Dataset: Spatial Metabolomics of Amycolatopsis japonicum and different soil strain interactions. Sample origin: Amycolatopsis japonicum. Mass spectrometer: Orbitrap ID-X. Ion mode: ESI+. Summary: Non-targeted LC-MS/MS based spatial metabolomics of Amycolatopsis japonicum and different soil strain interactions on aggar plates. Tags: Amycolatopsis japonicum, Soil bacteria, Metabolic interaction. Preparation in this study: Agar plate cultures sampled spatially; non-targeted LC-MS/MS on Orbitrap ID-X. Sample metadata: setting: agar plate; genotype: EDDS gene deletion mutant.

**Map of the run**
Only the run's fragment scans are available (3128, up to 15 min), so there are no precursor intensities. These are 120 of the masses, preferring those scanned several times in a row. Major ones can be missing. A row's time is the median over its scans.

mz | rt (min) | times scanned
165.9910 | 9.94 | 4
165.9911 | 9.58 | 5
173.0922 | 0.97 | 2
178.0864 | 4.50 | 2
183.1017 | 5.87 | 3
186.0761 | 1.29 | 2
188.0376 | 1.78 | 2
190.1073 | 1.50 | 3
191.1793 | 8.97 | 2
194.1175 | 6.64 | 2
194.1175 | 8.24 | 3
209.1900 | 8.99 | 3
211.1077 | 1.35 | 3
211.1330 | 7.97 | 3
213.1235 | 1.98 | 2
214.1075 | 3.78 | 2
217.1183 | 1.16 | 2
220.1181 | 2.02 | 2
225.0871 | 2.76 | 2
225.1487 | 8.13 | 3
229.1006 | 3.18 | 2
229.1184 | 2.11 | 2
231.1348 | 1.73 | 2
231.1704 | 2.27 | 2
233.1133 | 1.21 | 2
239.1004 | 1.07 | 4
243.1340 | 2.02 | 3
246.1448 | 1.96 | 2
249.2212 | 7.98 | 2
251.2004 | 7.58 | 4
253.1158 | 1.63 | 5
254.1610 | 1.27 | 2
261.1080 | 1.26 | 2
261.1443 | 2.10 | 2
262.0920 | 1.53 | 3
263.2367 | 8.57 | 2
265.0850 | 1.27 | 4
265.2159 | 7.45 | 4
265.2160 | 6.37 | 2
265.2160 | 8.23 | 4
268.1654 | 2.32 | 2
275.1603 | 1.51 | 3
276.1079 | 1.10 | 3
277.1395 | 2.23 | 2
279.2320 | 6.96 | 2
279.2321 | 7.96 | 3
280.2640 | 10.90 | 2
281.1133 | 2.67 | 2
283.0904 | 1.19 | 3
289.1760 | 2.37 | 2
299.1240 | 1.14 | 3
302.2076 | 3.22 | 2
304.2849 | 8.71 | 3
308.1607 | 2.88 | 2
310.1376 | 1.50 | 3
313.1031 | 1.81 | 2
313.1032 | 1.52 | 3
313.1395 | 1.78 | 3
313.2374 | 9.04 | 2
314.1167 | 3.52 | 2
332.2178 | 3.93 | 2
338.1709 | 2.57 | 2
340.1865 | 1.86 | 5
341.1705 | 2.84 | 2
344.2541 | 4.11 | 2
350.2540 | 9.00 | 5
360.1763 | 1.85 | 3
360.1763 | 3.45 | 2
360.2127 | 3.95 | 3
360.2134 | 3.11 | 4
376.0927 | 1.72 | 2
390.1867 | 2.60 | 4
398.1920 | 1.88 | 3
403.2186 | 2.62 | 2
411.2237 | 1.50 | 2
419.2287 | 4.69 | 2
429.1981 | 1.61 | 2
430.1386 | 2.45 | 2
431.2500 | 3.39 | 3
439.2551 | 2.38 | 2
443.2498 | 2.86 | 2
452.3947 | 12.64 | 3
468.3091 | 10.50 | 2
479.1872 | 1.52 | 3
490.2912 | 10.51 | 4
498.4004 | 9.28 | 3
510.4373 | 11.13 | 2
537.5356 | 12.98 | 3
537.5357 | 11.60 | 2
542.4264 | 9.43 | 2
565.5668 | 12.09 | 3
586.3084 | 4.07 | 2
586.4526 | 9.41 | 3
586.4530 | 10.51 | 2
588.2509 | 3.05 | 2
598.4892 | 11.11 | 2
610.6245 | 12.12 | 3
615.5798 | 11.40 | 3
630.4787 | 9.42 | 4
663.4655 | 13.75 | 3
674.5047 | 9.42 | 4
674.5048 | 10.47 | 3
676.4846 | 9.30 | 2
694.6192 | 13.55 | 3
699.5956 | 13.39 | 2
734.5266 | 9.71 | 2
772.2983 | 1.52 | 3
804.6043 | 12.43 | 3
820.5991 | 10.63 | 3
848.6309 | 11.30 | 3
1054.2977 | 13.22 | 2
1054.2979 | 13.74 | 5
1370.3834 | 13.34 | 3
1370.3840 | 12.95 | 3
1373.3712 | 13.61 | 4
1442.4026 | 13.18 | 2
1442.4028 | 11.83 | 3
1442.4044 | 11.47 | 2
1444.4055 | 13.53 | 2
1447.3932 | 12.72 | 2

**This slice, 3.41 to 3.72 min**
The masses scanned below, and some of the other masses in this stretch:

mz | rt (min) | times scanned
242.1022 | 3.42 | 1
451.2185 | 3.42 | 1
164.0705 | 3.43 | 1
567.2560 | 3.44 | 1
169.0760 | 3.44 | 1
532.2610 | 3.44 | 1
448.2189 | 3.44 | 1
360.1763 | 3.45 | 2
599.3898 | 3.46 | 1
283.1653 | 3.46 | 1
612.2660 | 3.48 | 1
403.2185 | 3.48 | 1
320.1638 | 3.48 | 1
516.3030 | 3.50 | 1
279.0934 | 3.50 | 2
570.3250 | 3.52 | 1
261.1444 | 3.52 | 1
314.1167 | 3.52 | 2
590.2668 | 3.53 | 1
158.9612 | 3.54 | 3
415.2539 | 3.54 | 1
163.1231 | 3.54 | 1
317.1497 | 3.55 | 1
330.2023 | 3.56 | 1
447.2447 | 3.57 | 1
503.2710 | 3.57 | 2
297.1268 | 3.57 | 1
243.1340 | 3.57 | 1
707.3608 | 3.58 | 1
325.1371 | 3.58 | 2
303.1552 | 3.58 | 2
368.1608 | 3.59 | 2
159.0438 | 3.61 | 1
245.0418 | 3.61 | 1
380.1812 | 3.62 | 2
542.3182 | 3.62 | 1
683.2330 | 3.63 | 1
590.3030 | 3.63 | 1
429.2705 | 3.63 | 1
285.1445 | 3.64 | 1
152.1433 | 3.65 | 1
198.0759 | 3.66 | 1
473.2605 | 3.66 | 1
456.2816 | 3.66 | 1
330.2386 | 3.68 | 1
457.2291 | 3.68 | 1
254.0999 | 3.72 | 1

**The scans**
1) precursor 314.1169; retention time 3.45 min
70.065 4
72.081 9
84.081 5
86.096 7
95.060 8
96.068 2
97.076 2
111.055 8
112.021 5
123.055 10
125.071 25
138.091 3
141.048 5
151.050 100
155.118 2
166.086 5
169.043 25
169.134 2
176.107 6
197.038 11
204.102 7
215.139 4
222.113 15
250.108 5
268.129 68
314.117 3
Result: Best ion formula, uncertain: C13H20N3O4S+. (p = 0.53).
Annotated peaks:
72.081 = C4H10N+
84.081 = C5H10N+
86.096 = C5H12N+
95.060 = C5H7N2+
111.055 = C5H7N2O+
112.021 = C5H6NS+
123.055 = C6H7N2O+
125.071 = C6H9N2O+
141.048 = C6H9N2S+
151.050 = C7H7N2O2+
166.086 = C9H12NO2+
169.043 = C7H9N2OS+
176.107 = C11H14NO+
197.038 = C8H9N2O2S+
204.102 = C12H14NO2+
222.113 = C12H16NO3+ (CH4N2OS lost)
250.108 = C13H16NO4+ (H4N2S lost)
268.129 = C12H18N3O4+ (CH2S lost)
314.117 = C13H20N3O4S+ (precursor)

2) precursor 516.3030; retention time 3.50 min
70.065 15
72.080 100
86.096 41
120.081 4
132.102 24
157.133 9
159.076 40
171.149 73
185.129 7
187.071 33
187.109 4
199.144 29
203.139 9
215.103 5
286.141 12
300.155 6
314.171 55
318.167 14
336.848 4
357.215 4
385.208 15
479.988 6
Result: Ion C23H42N5O8+, likely [M+H]+ of C23H41N5O8; structure open. (p = 0.97).
Annotated peaks:
70.065 = C4H8N+
72.080 = C4H10N+
86.096 = C5H12N+
120.081 = C8H10N+
132.102 = C6H14NO2+
157.133 = C8H17N2O+
159.076 = C6H11N2O3+
171.149 = C9H19N2O+
185.129 = C9H17N2O2+
187.071 = C7H11N2O4+
199.144 = C10H19N2O2+
203.139 = C9H19N2O3+
215.103 = C9H15N2O4+
286.141 = C14H22O6+•
300.155 = C13H22N3O5+
314.171 = C14H24N3O5+
385.208 = C17H29N4O6+

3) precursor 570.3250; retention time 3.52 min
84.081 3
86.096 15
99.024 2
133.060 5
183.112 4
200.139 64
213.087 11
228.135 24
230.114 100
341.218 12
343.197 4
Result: Ion C25H44N7O8+, likely [M+H]+ of C25H43N7O8; structure open. (p = 1.00).
Annotated peaks:
86.096 = C5H12N+
133.060 = C4H9N2O3+
183.112 = C9H15N2O2+
200.139 = C9H18N3O2+
228.135 = C10H18N3O3+
341.218 = C16H29N4O4+

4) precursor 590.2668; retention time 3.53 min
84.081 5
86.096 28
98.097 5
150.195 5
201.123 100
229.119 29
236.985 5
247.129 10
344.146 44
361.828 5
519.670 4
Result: Ion C24H40N5O12+, likely [M+H]+ of C24H39N5O12; structure open. (p = 0.98).
Annotated peaks:
84.081 = C5H10N+
86.096 = C5H12N+
98.097 = C6H12N+
201.123 = C9H17N2O3+
229.119 = C10H17N2O4+
247.129 = C10H19N2O5+
344.146 = C14H22N3O7+

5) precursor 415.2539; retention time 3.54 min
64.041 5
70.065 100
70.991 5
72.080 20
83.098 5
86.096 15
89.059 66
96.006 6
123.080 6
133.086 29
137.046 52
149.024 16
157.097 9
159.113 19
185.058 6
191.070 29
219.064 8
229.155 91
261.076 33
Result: Low-mass fragments fit 157.097 C7H13N2O2+, 137.046 C5H5N4O+, 133.086 C6H13O3+, 89.059 C4H9O2+, 86.096 C5H12N+, 72.080 C4H10N+, 70.065 C4H8N+.

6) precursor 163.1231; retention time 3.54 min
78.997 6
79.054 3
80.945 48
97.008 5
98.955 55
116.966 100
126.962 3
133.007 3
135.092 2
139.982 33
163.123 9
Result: Best ion formula, uncertain: C10H15N2+. May be an in-source fragment. Much of the strong signal is not assigned to this ion.

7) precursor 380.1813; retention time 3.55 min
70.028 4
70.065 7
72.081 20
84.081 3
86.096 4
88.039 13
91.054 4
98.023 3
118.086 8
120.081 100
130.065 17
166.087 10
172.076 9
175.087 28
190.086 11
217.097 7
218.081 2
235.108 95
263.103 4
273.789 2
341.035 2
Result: [M+H]+ of C18H25N3O6; a weak lead is Asp-Phe-Val, CC(C)C(NC(=O)C(Cc1ccccc1)NC(=O)C(N)CC(=O)O)C(=O)O or something close to it. (p = 0.66).
Annotated peaks:
70.065 = C4H8N+
72.081 = C4H10N+
88.039 = C3H6NO2+
118.086 = C5H12NO2+
120.081 = C8H10N+
130.065 = C9H8N+
166.087 = C9H12NO2+
172.076 = C11H10NO+
175.087 = C10H11N2O+
190.086 = C11H12NO2+
217.097 = C12H13N2O2+
235.108 = C12H15N2O3+

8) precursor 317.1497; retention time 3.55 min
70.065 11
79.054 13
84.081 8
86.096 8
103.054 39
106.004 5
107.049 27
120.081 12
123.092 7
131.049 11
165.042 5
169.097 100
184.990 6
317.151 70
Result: Ion formula C17H21N2O4+; adduct and structure open. (p = 1.00).
Annotated peaks:
70.065 = C4H8N+
79.054 = C6H7+
84.081 = C5H10N+
86.096 = C5H12N+
103.054 = C8H7+
107.049 = C7H7O+
120.081 = C8H10N+
123.092 = C7H11N2+
131.049 = C9H7O+
169.097 = C8H13N2O2+
317.151 = C17H21N2O4+ (precursor)

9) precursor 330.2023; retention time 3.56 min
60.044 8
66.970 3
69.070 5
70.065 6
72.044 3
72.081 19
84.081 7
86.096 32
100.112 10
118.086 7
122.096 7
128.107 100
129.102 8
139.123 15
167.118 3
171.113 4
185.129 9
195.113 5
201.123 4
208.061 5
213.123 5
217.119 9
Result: Ion C15H28N3O5+, likely [M+H]+ of C15H27N3O5; structure open. (p = 0.87).
Annotated peaks:
60.044 = C2H6NO+
69.070 = C5H9+
70.065 = C4H8N+
72.081 = C4H10N+
84.081 = C5H10N+
86.096 = C5H12N+
100.112 = C6H14N+
118.086 = C5H12NO2+
122.096 = C8H12N+
128.107 = C7H14NO+
129.102 = C6H13N2O+
139.123 = C8H15N2+
171.113 = C8H15N2O2+
185.129 = C9H17N2O2+
195.113 = C10H15N2O2+
213.123 = C10H17N2O3+

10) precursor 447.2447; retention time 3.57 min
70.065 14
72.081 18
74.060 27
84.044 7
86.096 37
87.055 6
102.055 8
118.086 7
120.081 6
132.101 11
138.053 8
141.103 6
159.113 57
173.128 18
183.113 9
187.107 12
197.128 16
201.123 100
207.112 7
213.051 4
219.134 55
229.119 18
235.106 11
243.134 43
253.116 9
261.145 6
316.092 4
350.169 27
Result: Ion C19H35N4O8+, likely [M+H]+ of C19H34N4O8; structure open. (p = 0.97).
Annotated peaks:
70.065 = C4H8N+
72.081 = C4H10N+
74.060 = C3H8NO+
84.044 = C4H6NO+
86.096 = C5H12N+
87.055 = C3H7N2O+
102.055 = C4H8NO2+
118.086 = C5H12NO2+
120.081 = C8H10N+
132.101 = C6H14NO2+
141.103 = C7H13N2O+
159.113 = C7H15N2O2+
173.128 = C8H17N2O2+
183.113 = C9H15N2O2+
187.107 = C8H15N2O3+
197.128 = C10H17N2O2+
201.123 = C9H17N2O3+
207.112 = C11H15N2O2+
219.134 = C9H19N2O4+
229.119 = C10H17N2O4+
243.134 = C11H19N2O4+
261.145 = C11H21N2O5+

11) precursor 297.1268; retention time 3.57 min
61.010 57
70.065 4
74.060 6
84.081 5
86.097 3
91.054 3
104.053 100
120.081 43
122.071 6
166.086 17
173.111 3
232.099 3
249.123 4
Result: Level 3: C14H20N2O3S | [M+H]+ | H-Met-Phe-OH or isomer | C(CC(N)C(=O)NC(Cc1ccccc1)C(=O)O)SC.
Annotated peaks:
61.010 = C2H5S+
70.065 = C4H8N+
74.060 = C3H8NO+
84.081 = C5H10N+
86.097 = C5H12N+
91.054 = C7H7+
104.053 = C4H10NS+
120.081 = C8H10N+
166.086 = C9H12NO2+
232.099 = C10H18NO3S+ (C4H3N lost)
249.123 = C13H17N2O3+ (CH4S lost)

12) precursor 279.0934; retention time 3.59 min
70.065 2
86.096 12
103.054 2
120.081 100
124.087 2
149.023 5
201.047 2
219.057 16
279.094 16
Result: Low-mass fragments fit 120.081 C8H10N+, 86.096 C5H12N+. Ranked ion formulas (unconfirmed): C8H15N4O7+ 0.71.

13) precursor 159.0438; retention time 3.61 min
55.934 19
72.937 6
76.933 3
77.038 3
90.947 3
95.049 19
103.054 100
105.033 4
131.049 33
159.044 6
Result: Ion formula C10H7O2+; adduct and structure open. (p = 0.90).
Annotated peaks:
103.054 = C8H7+ (C2O2 lost)
131.049 = C9H7O+ (CO lost)
159.044 = C10H7O2+ (precursor)

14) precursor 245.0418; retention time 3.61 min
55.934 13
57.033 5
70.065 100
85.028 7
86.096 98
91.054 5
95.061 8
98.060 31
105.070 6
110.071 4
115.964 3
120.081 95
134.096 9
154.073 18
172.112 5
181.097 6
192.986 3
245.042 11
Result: Ranked ion formulas (unconfirmed): C9H13N2O2S2+ 0.53. The first would be C9H12N2O2S2 as [M+H]+. If C9H13N2O2S2+: peaks explained: 181.097 C9H13N2O2+, 134.096 C9H12N+, 120.081 C8H10N+, 105.070 C8H9+, 98.060 C5H8NO+, 95.061 C5H7N2+, 91.054 C7H7+, 85.028 C4H5O2+, 70.065 C4H8N+, 57.033 C3H5O+.

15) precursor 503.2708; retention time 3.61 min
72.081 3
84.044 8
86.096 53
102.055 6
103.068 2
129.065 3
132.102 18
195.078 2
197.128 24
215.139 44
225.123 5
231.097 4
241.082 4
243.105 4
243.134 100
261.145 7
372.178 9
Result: [M+H]+ of C22H38N4O9; a weak lead is CC(C)CC(N)C(=O)NC(CCC(=O)O)C(=O)NC(CCC(=O)O)C(=O)NC(CC(C)C)C(=O)O or something close to it. (p = 0.52).
Annotated peaks:
84.044 = C4H6NO+
86.096 = C5H12N+
102.055 = C4H8NO2+
132.102 = C6H14NO2+
197.128 = C10H17N2O2+
215.139 = C10H19N2O3+
225.123 = C11H17N2O3+
243.134 = C11H19N2O4+
261.145 = C11H21N2O5+
Candidates for C22H38N4O9 [M+H]+, with the chance of each:
CC(C)CC(N)C(=O)NC(CCC(=O)O)C(=O)NC(CCC(=O)O)C(=O)NC(CC(C)C)C(=O)O 28%
not listed 72%

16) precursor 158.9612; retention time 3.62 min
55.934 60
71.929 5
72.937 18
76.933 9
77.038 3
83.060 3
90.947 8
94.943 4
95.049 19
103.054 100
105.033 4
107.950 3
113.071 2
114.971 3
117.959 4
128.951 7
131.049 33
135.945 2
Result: Reads as inorganic or metal-containing ion. This scan alone may not settle the call. (p = 0.78)

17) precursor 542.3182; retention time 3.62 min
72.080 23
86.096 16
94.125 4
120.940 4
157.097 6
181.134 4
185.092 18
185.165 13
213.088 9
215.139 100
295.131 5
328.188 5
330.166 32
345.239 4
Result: Ion C25H44N5O8+, likely [M+H]+ of C25H43N5O8; structure open. (p = 0.98).
Annotated peaks:
72.080 = C4H10N+
86.096 = C5H12N+
157.097 = C7H13N2O2+
185.092 = C8H13N2O3+
185.165 = C10H21N2O+
213.088 = C9H13N2O4+
215.139 = C10H19N2O3+
330.166 = C14H24N3O6+
345.239 = C17H33N2O5+
Candidates for C25H43N5O8 [M+H]+, with the chance of each:
CCC(C)C(NC(=O)C(N)C(C)C)C(=O)NC(CC(=O)O)C(=O)N1CCCC1C(=O)NC(C(=O)O)C(C)C (in silico) 6%
CC(C)CC(NC(=O)C(N)C(C)C)C(=O)NC(CC(=O)O)C(=O)N1CCCC1C(=O)NC(C(=O)O)C(C)C (in silico) 4%
not listed 90%

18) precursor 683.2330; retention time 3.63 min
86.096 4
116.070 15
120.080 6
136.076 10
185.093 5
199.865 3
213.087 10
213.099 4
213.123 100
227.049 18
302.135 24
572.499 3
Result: Low-mass fragments fit 136.076 C8H10NO+, 120.080 C8H10N+, 116.070 C5H10NO2+.

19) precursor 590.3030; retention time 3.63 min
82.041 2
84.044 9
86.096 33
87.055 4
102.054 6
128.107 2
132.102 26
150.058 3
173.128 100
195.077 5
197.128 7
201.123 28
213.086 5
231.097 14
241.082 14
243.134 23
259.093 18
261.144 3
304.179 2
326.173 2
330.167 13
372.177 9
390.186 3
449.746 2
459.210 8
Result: Ion C25H44N5O11+, likely [M+H]+ of C25H43N5O11; structure open. (p = 0.99).
Annotated peaks:
84.044 = C4H6NO+
86.096 = C5H12N+
102.054 = C4H8NO2+
132.102 = C6H14NO2+
173.128 = C8H17N2O2+
197.128 = C10H17N2O2+
201.123 = C9H17N2O3+
213.086 = C9H13N2O4+
231.097 = C9H15N2O5+
241.082 = C10H13N2O5+
243.134 = C11H19N2O4+
259.093 = C10H15N2O6+
372.177 = C16H26N3O7+

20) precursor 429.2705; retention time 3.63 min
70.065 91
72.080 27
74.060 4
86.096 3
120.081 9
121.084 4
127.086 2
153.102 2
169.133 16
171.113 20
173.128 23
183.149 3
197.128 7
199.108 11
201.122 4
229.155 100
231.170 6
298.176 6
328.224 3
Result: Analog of diprotin A (CCC(C)C(N)C(=O)N1CCCC1C(=O)NC(C(=O)O)C(C)CC); mass difference +87.0320, +C3H5NO2. So [M+H]+ of C20H36N4O6. The scaffold is a hypothesis.
Annotated peaks:
70.065 = C4H8N+
72.080 = C4H10N+
86.096 = C5H12N+
171.113 = C8H15N2O2+
173.128 = C8H17N2O2+
183.149 = C10H19N2O+
229.155 = C11H21N2O3+
298.176 = C14H24N3O4+

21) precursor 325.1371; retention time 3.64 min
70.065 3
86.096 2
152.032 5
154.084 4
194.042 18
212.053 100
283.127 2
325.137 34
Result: Ion C13H22N2NaO6+, likely [M+Na]+ of C13H22N2O6; structure open. (p = 0.99).
Annotated peaks:
152.032 = C5H7NNaO3+
154.084 = C6H13NNaO2+
194.042 = C7H9NNaO4+
212.053 = C7H11NNaO5+
325.137 = C13H22N2NaO6+ (precursor)

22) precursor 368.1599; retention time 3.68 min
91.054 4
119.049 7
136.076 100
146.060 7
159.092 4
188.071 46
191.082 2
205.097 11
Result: Likely YW dipeptide, NC(Cc1ccc(O)cc1)C(=O)NC(Cc1c[nH]c2ccccc12)C(=O)O or a close isomer (C20H21N3O4, [M+H]+). (p = 0.75).
Annotated peaks:
91.054 = C7H7+
119.049 = C8H7O+
136.076 = C8H10NO+
146.060 = C9H8NO+
188.071 = C11H10NO2+
205.097 = C11H13N2O2+

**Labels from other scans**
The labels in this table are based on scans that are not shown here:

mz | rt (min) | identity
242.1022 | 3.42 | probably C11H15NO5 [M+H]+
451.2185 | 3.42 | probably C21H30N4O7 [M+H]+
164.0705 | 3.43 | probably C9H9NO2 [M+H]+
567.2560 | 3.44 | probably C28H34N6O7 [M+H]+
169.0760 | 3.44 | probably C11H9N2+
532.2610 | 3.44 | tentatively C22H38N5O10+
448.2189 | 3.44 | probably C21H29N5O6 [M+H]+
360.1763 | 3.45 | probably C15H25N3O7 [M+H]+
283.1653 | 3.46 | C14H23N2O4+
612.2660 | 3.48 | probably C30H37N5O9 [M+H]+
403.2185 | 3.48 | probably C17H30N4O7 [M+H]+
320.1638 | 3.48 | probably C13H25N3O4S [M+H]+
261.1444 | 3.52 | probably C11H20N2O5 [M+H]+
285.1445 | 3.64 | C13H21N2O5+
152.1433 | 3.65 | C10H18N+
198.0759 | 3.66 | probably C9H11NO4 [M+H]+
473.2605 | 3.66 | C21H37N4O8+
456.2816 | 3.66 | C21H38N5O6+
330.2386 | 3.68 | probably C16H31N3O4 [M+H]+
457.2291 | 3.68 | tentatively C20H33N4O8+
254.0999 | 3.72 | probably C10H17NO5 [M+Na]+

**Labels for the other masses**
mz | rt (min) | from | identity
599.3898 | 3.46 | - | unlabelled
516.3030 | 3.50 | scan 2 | probably C23H41N5O8 [M+H]+
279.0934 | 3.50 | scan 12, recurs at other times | unlabelled (perhaps background, or a peak's tail)
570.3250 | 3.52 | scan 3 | probably C25H43N7O8 [M+H]+
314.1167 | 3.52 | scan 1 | tentatively C13H20N3O4S+
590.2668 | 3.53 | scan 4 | probably C24H39N5O12 [M+H]+
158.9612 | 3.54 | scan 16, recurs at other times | probably an inorganic or metal-containing ion (perhaps background, or a peak's tail)
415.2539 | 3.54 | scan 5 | unlabelled
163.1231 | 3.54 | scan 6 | tentatively C10H15N2+ (the spectrum may be mixed)
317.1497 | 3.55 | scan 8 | C17H21N2O4+
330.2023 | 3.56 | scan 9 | probably C15H27N3O5 [M+H]+
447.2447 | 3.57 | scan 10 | probably C19H34N4O8 [M+H]+
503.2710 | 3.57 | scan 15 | tentatively CC(C)CC(N)C(=O)NC(CCC(=O)O)C(=O)NC(CCC(=O)O)C(=O)NC(CC(C)C)C(=O)O or an isomer, C22H38N4O9 [M+H]+
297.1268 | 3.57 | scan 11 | tentatively H-Met-Phe-OH or an isomer, C14H20N2O3S [M+H]+
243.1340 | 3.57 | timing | probably [M+H-H2O]+ of the molecule that gives 261.1444 (C11H20N2O5)
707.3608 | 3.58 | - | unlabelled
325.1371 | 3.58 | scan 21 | probably C13H22N2O6 [M+Na]+
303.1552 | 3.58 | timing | probably [M+H]+ of the molecule that gives 325.1371 (C13H22N2O6)
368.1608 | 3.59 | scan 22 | likely YW dipeptide or an isomer, C20H21N3O4 [M+H]+
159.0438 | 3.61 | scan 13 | C10H7O2+
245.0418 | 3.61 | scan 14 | unlabelled
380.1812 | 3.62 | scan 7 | tentatively Asp-Phe-Val or an isomer, C18H25N3O6 [M+H]+
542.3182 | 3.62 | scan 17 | probably C25H43N5O8 [M+H]+
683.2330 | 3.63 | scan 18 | unlabelled
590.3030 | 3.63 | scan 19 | probably C25H43N5O11 [M+H]+
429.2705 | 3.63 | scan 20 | probably C20H36N4O6 [M+H]+

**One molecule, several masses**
- At 3.52 min, 2 masses probably come from one molecule, C11H20N2O5: 261.1444 [M+H]+ and 243.1340 [M+H-H2O]+.
- At 3.58 min, 2 masses probably come from one molecule, C13H22N2O6: 325.1371 [M+Na]+ and 303.1552 [M+H]+.